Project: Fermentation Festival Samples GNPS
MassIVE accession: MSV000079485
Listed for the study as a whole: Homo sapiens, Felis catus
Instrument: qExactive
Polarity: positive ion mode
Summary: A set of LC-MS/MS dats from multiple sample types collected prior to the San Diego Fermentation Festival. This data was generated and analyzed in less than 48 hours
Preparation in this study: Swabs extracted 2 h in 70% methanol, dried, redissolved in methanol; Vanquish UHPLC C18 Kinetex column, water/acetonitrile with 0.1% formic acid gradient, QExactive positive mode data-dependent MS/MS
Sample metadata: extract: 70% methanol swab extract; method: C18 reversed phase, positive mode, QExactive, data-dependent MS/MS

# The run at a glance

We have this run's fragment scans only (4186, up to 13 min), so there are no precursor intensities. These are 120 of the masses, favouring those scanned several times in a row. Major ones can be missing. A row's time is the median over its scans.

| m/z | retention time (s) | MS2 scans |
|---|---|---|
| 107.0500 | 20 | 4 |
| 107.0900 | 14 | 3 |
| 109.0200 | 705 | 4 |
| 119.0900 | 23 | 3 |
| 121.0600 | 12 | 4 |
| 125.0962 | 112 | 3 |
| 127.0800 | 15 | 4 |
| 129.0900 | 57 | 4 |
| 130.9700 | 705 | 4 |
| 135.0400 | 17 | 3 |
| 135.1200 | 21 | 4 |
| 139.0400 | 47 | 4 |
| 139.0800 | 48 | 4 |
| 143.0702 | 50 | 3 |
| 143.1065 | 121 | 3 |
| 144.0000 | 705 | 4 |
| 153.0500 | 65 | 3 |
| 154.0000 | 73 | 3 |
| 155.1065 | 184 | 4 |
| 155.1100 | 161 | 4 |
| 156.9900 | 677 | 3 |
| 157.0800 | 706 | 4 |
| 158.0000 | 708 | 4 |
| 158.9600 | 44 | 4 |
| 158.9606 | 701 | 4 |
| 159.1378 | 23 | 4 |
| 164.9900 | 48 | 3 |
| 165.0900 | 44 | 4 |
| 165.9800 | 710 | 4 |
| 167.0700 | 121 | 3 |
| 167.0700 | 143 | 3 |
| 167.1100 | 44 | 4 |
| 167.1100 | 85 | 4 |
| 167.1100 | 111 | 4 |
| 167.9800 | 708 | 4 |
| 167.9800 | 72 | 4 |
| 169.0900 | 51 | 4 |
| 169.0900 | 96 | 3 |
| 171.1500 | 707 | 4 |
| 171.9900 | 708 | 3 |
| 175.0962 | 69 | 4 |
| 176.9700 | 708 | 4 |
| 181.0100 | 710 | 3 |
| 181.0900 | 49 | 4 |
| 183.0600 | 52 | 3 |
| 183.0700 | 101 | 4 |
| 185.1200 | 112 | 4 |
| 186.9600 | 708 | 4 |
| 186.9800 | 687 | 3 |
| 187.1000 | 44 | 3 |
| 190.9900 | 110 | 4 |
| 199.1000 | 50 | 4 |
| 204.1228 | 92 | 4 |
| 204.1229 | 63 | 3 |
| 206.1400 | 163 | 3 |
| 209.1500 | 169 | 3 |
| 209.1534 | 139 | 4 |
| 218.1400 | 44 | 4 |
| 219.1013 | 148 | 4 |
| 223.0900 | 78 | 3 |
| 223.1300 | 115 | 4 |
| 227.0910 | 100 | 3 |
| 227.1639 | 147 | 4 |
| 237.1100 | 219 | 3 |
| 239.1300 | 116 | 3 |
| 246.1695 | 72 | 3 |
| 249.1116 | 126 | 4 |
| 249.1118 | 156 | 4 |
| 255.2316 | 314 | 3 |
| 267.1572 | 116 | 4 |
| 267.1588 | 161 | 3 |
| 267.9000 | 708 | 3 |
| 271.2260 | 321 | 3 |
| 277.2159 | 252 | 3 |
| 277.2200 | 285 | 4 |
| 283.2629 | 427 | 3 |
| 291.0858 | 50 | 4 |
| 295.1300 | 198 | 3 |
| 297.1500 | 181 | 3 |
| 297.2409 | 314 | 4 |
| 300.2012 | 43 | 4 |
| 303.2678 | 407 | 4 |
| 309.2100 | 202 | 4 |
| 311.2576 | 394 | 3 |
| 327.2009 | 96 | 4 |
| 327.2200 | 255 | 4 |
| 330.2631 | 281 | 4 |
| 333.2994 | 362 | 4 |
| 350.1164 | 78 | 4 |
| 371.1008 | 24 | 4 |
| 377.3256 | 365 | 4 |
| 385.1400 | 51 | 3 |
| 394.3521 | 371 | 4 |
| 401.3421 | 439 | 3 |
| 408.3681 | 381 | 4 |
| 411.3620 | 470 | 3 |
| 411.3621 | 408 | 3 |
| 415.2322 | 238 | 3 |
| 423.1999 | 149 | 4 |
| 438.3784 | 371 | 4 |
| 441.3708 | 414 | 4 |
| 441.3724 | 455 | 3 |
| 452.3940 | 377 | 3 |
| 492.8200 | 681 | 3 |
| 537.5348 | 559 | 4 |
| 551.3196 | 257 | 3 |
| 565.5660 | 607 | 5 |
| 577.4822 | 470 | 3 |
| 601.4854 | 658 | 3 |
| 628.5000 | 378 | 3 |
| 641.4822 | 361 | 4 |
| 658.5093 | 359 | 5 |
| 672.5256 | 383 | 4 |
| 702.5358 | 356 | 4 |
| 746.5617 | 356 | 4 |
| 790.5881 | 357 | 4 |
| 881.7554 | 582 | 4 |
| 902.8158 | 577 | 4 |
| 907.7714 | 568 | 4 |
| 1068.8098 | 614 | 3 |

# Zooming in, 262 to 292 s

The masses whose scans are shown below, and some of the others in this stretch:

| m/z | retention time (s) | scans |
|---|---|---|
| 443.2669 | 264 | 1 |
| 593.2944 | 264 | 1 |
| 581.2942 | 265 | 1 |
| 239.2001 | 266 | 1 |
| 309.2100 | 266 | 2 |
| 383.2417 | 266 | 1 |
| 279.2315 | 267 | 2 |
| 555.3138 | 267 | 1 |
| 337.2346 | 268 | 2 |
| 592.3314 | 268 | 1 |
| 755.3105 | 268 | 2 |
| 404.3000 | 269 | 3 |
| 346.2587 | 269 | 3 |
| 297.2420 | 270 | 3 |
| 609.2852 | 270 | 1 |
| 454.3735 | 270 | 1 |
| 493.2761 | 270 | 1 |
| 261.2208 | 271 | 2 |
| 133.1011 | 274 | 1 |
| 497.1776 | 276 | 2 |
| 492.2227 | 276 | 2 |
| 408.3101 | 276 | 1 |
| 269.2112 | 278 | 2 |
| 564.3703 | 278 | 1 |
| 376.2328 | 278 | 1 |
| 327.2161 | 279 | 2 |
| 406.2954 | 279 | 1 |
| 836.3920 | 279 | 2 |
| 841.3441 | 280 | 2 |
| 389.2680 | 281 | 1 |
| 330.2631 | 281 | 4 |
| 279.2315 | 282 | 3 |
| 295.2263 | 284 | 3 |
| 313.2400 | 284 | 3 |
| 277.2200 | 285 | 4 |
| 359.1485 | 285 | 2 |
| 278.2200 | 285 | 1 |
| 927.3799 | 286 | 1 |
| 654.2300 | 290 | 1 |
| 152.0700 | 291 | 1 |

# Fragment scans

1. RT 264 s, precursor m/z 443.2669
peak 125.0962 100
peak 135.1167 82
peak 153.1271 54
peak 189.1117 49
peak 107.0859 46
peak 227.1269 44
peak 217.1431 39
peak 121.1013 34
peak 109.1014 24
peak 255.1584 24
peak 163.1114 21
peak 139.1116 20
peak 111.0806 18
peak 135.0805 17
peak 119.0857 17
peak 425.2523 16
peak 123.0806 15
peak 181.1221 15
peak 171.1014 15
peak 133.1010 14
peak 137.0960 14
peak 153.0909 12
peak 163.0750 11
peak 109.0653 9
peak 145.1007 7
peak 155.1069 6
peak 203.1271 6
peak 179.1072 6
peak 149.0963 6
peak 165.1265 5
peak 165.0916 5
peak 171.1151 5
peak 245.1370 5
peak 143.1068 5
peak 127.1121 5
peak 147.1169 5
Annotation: By mass alone: 171.1014 C9H15O3+, 163.1114 C11H15O+, 155.1069 C9H15O2+, 153.1271 C10H17O+, 149.0963 C10H13O+, 145.1007 C11H13+, 139.1116 C9H15O+, 137.0960 C9H13O+, 135.1167 C10H15+, 135.0805 C9H11O+, 133.1010 C10H13+, 125.0962 C8H13O+, 123.0806 C8H11O+, 119.0857 C9H11+, 111.0806 C7H11O+, 109.1014 C8H13+, 109.0653 C7H9O+, 107.0859 C8H11+.

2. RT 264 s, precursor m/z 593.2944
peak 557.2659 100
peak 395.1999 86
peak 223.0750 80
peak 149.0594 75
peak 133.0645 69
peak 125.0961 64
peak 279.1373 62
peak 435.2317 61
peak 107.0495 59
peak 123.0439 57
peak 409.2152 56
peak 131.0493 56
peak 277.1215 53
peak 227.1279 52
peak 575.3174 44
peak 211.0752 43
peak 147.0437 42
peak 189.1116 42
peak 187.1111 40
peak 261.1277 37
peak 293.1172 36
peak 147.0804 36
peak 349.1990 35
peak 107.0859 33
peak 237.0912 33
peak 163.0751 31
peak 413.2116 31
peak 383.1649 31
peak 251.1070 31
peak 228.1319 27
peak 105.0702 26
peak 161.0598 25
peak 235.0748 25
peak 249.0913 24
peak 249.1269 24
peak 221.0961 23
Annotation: By mass alone: 125.0961 C8H13O+, 123.0439 C7H7O2+, 107.0859 C8H11+, 107.0495 C7H7O+, 105.0702 C8H9+.

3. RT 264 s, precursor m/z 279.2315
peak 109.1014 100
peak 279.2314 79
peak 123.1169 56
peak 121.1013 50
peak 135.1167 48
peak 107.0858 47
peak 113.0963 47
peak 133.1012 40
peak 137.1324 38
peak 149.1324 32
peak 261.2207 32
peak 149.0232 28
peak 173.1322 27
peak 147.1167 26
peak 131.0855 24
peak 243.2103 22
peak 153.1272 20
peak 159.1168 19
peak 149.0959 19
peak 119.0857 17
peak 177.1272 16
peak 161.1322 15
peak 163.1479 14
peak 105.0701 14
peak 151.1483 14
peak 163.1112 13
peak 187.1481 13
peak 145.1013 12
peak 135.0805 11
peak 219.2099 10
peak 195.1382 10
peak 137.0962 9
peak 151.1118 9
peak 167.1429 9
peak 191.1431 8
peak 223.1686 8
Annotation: C18H30O2, [M+H]+: FA 18:3 or an isomer (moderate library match). Double-bond position and branching are not determined. Class: fatty acid.
Peak assignments: m/z 279.2314 C18H31O2+ (precursor); m/z 261.2207 C18H29O+ (H2O lost); m/z 243.2103 C18H27+ (2 H2O lost); m/z 223.1686 C14H23O2+ (C4H8 lost); m/z 219.2099 C16H27+ (C2H4O2 lost); m/z 195.1382 C12H19O2+ (C6H12 lost); m/z 191.1431 C13H19O+ (C5H12O lost); m/z 177.1272 C12H17O+; m/z 163.1479 C12H19+; m/z 163.1112 C11H15O+; m/z 161.1322 C12H17+; m/z 151.1483 C11H19+; m/z 151.1118 C10H15O+; m/z 149.1324 C11H17+; m/z 147.1167 C11H15+; m/z 145.1013 C11H13+; m/z 137.1324 C10H17+; m/z 137.0962 C9H13O+; m/z 135.1167 C10H15+; m/z 133.1012 C10H13+; m/z 131.0855 C10H11+; m/z 123.1169 C9H15+; m/z 119.0857 C9H11+; m/z 109.1014 C8H13+; m/z 107.0858 C8H11+; m/z 105.0701 C8H9+

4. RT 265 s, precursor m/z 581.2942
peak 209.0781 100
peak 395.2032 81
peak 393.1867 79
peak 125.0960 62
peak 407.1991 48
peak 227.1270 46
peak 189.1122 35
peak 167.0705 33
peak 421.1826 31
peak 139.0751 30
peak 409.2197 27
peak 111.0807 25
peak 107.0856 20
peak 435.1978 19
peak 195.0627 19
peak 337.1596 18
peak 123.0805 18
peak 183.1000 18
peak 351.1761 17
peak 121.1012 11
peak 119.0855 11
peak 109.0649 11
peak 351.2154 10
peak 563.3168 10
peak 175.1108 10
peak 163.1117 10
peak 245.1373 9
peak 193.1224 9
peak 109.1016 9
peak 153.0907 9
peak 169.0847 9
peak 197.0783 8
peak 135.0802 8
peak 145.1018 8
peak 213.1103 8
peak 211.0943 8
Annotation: By mass alone: 167.0705 C9H11O3+, 163.1117 C11H15O+, 135.0802 C9H11O+, 125.0960 C8H13O+, 123.0805 C8H11O+, 119.0855 C9H11+, 111.0807 C7H11O+, 109.1016 C8H13+, 109.0649 C7H9O+, 107.0856 C8H11+.

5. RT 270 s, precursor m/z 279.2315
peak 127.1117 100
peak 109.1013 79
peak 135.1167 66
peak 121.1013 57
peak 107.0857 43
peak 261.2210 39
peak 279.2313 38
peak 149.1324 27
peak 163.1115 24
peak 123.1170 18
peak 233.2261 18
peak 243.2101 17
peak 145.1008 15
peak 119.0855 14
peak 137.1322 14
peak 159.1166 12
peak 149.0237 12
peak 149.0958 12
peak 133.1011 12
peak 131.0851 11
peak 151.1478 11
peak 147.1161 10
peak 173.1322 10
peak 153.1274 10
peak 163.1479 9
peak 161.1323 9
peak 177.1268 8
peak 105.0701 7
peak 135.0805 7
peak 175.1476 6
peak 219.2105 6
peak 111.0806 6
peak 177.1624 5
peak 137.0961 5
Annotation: Best formula C18H30O2 as [M+H]+; not identified further.
Peak assignments: m/z 279.2313 C18H31O2+ (precursor); m/z 261.2210 C18H29O+ (H2O lost); m/z 243.2101 C18H27+ (2 H2O lost); m/z 233.2261 C17H29+ (CH2O2 lost); m/z 219.2105 C16H27+ (C2H4O2 lost); m/z 177.1268 C12H17O+; m/z 175.1476 C13H19+; m/z 163.1479 C12H19+; m/z 163.1115 C11H15O+; m/z 161.1323 C12H17+; m/z 153.1274 C10H17O+; m/z 151.1478 C11H19+; m/z 149.1324 C11H17+; m/z 149.0958 C10H13O+; m/z 147.1161 C11H15+; m/z 145.1008 C11H13+; m/z 137.1322 C10H17+; m/z 137.0961 C9H13O+; m/z 135.1167 C10H15+; m/z 135.0805 C9H11O+; m/z 133.1011 C10H13+; m/z 131.0851 C10H11+; m/z 127.1117 C8H15O+; m/z 123.1170 C9H15+; m/z 119.0855 C9H11+; m/z 111.0806 C7H11O+; m/z 109.1013 C8H13+; m/z 107.0857 C8H11+; m/z 105.0701 C8H9+

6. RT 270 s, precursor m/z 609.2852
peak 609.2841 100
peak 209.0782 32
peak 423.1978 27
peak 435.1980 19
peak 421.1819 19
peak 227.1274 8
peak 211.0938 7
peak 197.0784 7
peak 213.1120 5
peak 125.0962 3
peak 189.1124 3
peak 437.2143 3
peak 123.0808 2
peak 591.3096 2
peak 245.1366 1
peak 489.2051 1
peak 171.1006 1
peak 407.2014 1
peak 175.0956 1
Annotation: By mass alone: 125.0962 C8H13O+, 123.0808 C8H11O+.

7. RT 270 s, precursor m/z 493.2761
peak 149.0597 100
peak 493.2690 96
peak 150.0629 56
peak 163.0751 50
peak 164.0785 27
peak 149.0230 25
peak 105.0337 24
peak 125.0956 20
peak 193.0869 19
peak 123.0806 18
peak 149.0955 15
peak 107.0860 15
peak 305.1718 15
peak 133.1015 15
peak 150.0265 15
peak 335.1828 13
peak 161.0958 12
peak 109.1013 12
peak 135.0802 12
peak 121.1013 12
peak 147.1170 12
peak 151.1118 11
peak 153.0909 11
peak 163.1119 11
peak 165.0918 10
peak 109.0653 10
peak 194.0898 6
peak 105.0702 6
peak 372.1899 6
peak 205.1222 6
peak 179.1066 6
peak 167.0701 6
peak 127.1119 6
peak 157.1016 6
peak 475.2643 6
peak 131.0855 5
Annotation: By mass alone: 163.1119 C11H15O+, 157.1016 C12H13+, 151.1118 C10H15O+, 147.1170 C11H15+, 135.0802 C9H11O+, 133.1015 C10H13+, 131.0855 C10H11+, 127.1119 C8H15O+, 125.0956 C8H13O+, 123.0806 C8H11O+, 109.1013 C8H13+, 109.0653 C7H9O+, 107.0860 C8H11+, 105.0702 C8H9+.

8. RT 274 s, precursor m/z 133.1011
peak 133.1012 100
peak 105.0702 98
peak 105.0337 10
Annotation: By mass alone: 105.0702 C8H9+.

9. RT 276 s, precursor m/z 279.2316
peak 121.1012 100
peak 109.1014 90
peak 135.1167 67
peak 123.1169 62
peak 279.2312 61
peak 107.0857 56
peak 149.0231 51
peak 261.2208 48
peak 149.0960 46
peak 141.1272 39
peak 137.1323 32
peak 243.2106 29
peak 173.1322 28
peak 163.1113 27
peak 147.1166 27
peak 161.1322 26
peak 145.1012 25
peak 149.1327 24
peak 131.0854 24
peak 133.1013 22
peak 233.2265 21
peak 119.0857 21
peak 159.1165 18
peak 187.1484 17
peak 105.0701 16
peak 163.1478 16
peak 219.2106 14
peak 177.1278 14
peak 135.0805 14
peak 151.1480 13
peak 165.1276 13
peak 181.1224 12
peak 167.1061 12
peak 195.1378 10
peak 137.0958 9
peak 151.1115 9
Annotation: [M+H]+ of C18H30O2. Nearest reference: FA 18:3; the fit is partial. Compound class: fatty acid.
Peak assignments: m/z 279.2312 C18H31O2+ (precursor); m/z 261.2208 C18H29O+ (H2O lost); m/z 243.2106 C18H27+ (2 H2O lost); m/z 233.2265 C17H29+ (CH2O2 lost); m/z 219.2106 C16H27+ (C2H4O2 lost); m/z 195.1378 C12H19O2+ (C6H12 lost); m/z 181.1224 C11H17O2+ (C7H14 lost); m/z 177.1278 C12H17O+; m/z 167.1061 C10H15O2+; m/z 163.1478 C12H19+; m/z 163.1113 C11H15O+; m/z 161.1322 C12H17+; m/z 151.1480 C11H19+; m/z 149.1327 C11H17+; m/z 149.0960 C10H13O+; m/z 147.1166 C11H15+; m/z 145.1012 C11H13+; m/z 137.1323 C10H17+; m/z 135.1167 C10H15+; m/z 135.0805 C9H11O+; m/z 133.1013 C10H13+; m/z 131.0854 C10H11+; m/z 123.1169 C9H15+; m/z 119.0857 C9H11+; m/z 109.1014 C8H13+; m/z 107.0857 C8H11+; m/z 105.0701 C8H9+

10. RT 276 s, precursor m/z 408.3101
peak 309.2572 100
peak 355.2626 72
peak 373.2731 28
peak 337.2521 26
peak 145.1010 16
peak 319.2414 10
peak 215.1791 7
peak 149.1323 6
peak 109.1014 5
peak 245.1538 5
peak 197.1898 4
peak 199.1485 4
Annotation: [M+NH4]+ of C24H38O4. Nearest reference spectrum 12-Ketolithocholic acid, CC(CCC(=O)O)C1CCC2C3CCC4CC(O)CCC4(C)C3CC(=O)C12C; the fit is partial, so an isomer is as likely. (Lipids and lipid-like molecules > Steroids and steroid derivatives).
Peak assignments: m/z 373.2731 C24H37O3+ (H2O + NH3 lost); m/z 355.2626 C24H35O2+ (2 H2O + NH3 lost); m/z 337.2521 C24H33O+; m/z 309.2572 C23H33+; m/z 109.1014 C8H13+

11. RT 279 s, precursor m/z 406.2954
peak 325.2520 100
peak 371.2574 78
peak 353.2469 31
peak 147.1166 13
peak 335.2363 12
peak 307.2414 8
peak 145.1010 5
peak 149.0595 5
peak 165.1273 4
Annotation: By mass alone: 147.1166 C11H15+, 145.1010 C11H13+.

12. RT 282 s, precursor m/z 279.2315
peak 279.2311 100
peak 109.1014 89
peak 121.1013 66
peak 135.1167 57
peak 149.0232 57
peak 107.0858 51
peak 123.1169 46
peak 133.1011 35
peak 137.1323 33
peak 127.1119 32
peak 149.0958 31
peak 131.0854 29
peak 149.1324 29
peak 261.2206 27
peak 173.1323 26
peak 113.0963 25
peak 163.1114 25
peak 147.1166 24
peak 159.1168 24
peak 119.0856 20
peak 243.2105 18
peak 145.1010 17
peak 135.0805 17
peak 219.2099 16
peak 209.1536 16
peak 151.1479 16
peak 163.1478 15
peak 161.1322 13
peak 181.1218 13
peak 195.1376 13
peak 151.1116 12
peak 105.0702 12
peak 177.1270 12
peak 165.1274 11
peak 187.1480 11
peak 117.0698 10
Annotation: [M+H]+ of C18H30O2. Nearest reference: FA 18:3; the fit is partial. Belongs to fatty acid.
Peak assignments: m/z 279.2311 C18H31O2+ (precursor); m/z 261.2206 C18H29O+ (H2O lost); m/z 243.2105 C18H27+ (2 H2O lost); m/z 219.2099 C16H27+ (C2H4O2 lost); m/z 209.1536 C13H21O2+ (C5H10 lost); m/z 195.1376 C12H19O2+ (C6H12 lost); m/z 181.1218 C11H17O2+ (C7H14 lost); m/z 177.1270 C12H17O+; m/z 163.1478 C12H19+; m/z 163.1114 C11H15O+; m/z 161.1322 C12H17+; m/z 151.1479 C11H19+; m/z 149.1324 C11H17+; m/z 149.0958 C10H13O+; m/z 147.1166 C11H15+; m/z 145.1010 C11H13+; m/z 137.1323 C10H17+; m/z 135.1167 C10H15+; m/z 135.0805 C9H11O+; m/z 133.1011 C10H13+; m/z 131.0854 C10H11+; m/z 123.1169 C9H15+; m/z 119.0856 C9H11+; m/z 109.1014 C8H13+; m/z 107.0858 C8H11+; m/z 105.0702 C8H9+

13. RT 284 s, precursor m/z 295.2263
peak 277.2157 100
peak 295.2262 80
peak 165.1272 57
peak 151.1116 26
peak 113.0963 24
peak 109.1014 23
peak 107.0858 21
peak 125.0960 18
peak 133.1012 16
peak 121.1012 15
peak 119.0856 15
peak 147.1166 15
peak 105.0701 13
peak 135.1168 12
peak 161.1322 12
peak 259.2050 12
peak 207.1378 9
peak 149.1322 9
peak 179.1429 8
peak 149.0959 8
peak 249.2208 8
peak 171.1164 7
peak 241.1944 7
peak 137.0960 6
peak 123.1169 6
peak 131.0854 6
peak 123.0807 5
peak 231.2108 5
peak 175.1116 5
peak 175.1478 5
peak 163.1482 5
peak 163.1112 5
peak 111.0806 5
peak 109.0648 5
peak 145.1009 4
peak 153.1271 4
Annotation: [M+H]+ of C18H30O3. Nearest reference: FA 18:3;O; the fit is partial. Class: fatty acid.
Peak assignments: m/z 295.2262 C18H31O3+ (precursor); m/z 277.2157 C18H29O2+ (H2O lost); m/z 259.2050 C18H27O+ (2 H2O lost); m/z 249.2208 C17H29O+ (CH2O2 lost); m/z 241.1944 C18H25+ (3 H2O lost); m/z 231.2108 C17H27+ (CH2O2 + H2O lost); m/z 179.1429 C12H19O+; m/z 175.1478 C13H19+; m/z 165.1272 C11H17O+; m/z 163.1482 C12H19+; m/z 163.1112 C11H15O+; m/z 161.1322 C12H17+; m/z 151.1116 C10H15O+; m/z 149.1322 C11H17+; m/z 147.1166 C11H15+; m/z 145.1009 C11H13+; m/z 137.0960 C9H13O+; m/z 135.1168 C10H15+; m/z 133.1012 C10H13+; m/z 131.0854 C10H11+; m/z 123.1169 C9H15+; m/z 119.0856 C9H11+; m/z 111.0806 C7H11O+; m/z 109.1014 C8H13+; m/z 107.0858 C8H11+; m/z 105.0701 C8H9+

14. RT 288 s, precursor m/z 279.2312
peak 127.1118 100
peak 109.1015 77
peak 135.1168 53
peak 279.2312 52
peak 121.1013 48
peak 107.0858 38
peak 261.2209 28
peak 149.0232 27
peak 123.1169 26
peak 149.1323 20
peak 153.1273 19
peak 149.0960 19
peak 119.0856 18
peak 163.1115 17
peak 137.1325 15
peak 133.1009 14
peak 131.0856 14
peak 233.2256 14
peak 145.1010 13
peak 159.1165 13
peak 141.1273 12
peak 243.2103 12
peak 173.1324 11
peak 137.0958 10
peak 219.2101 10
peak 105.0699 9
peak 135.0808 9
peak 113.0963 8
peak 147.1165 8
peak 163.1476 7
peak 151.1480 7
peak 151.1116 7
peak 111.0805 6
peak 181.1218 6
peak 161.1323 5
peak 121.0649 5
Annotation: Best formula C18H30O2 as [M+H]+; not identified further.
Peak assignments: m/z 279.2312 C18H31O2+ (precursor); m/z 261.2209 C18H29O+ (H2O lost); m/z 243.2103 C18H27+ (2 H2O lost); m/z 233.2256 C17H29+ (CH2O2 lost); m/z 219.2101 C16H27+ (C2H4O2 lost); m/z 181.1218 C11H17O2+ (C7H14 lost); m/z 163.1476 C12H19+; m/z 163.1115 C11H15O+; m/z 161.1323 C12H17+; m/z 153.1273 C10H17O+; m/z 151.1480 C11H19+; m/z 151.1116 C10H15O+; m/z 149.1323 C11H17+; m/z 149.0960 C10H13O+; m/z 147.1165 C11H15+; m/z 145.1010 C11H13+; m/z 141.1273 C9H17O+; m/z 137.1325 C10H17+; m/z 137.0958 C9H13O+; m/z 135.1168 C10H15+; m/z 135.0808 C9H11O+; m/z 133.1009 C10H13+; m/z 131.0856 C10H11+; m/z 127.1118 C8H15O+; m/z 123.1169 C9H15+; m/z 121.0649 C8H9O+; m/z 119.0856 C9H11+; m/z 113.0963 C7H13O+; m/z 111.0805 C7H11O+; m/z 109.1015 C8H13+; m/z 107.0858 C8H11+; m/z 105.0699 C8H9+

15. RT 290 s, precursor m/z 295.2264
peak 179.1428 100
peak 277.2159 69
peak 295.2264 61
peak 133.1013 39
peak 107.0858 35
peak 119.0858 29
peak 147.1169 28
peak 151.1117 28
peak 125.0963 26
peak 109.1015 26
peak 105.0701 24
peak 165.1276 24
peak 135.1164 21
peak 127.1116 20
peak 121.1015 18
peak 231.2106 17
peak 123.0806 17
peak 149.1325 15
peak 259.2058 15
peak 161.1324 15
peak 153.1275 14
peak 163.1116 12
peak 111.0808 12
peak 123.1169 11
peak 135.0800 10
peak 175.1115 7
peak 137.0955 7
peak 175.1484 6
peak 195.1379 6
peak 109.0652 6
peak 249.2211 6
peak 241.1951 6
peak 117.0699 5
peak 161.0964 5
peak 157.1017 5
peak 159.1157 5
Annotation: Level 3: C18H30O3 | [M+H]+ | FA 18:3;O or isomer. (fatty acid).
Peak assignments: m/z 295.2264 C18H31O3+ (precursor); m/z 277.2159 C18H29O2+ (H2O lost); m/z 259.2058 C18H27O+ (2 H2O lost); m/z 249.2211 C17H29O+ (CH2O2 lost); m/z 241.1951 C18H25+ (3 H2O lost); m/z 231.2106 C17H27+ (CH2O2 + H2O lost); m/z 195.1379 C12H19O2+; m/z 179.1428 C12H19O+; m/z 175.1484 C13H19+; m/z 165.1276 C11H17O+; m/z 163.1116 C11H15O+; m/z 161.1324 C12H17+; m/z 151.1117 C10H15O+; m/z 149.1325 C11H17+; m/z 147.1169 C11H15+; m/z 137.0955 C9H13O+; m/z 135.1164 C10H15+; m/z 133.1013 C10H13+; m/z 123.1169 C9H15+; m/z 119.0858 C9H11+; m/z 111.0808 C7H11O+; m/z 109.1015 C8H13+; m/z 107.0858 C8H11+; m/z 105.0701 C8H9+

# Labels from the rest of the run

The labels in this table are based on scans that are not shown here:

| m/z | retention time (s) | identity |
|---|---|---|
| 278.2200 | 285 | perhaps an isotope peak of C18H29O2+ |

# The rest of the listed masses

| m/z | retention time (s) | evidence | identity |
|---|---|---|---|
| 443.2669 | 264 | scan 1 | unlabelled |
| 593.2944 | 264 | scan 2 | unlabelled |
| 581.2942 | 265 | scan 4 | unlabelled |
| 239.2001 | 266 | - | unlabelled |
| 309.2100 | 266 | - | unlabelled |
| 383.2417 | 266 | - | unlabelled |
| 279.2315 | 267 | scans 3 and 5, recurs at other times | tentatively FA 18:3 or an isomer, C18H30O2 [M+H]+ (perhaps background, or a peak's tail) |
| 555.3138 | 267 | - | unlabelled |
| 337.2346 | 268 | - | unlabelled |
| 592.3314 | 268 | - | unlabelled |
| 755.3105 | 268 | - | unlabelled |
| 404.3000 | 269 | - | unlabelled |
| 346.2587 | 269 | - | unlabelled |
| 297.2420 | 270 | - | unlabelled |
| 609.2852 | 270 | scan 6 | unlabelled |
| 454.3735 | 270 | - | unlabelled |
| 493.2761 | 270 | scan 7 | unlabelled |
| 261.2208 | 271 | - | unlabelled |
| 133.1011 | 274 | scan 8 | unlabelled |
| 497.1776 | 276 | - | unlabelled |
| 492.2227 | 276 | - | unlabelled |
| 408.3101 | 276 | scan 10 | tentatively 12-Ketolithocholic acid or an isomer, C24H38O4 [M+NH4]+ |
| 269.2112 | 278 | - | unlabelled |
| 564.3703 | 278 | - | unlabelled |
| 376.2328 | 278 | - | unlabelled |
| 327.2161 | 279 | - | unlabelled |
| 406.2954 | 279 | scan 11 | unlabelled |
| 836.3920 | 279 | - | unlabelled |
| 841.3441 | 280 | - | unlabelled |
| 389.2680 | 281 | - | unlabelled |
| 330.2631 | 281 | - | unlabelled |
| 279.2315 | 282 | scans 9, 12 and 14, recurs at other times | tentatively FA 18:3 or an isomer, C18H30O2 [M+H]+ (perhaps background, or a peak's tail) |
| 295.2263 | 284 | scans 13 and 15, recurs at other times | tentatively FA 18:3;O or an isomer, C18H30O3 [M+H]+ (perhaps background, or a peak's tail) |
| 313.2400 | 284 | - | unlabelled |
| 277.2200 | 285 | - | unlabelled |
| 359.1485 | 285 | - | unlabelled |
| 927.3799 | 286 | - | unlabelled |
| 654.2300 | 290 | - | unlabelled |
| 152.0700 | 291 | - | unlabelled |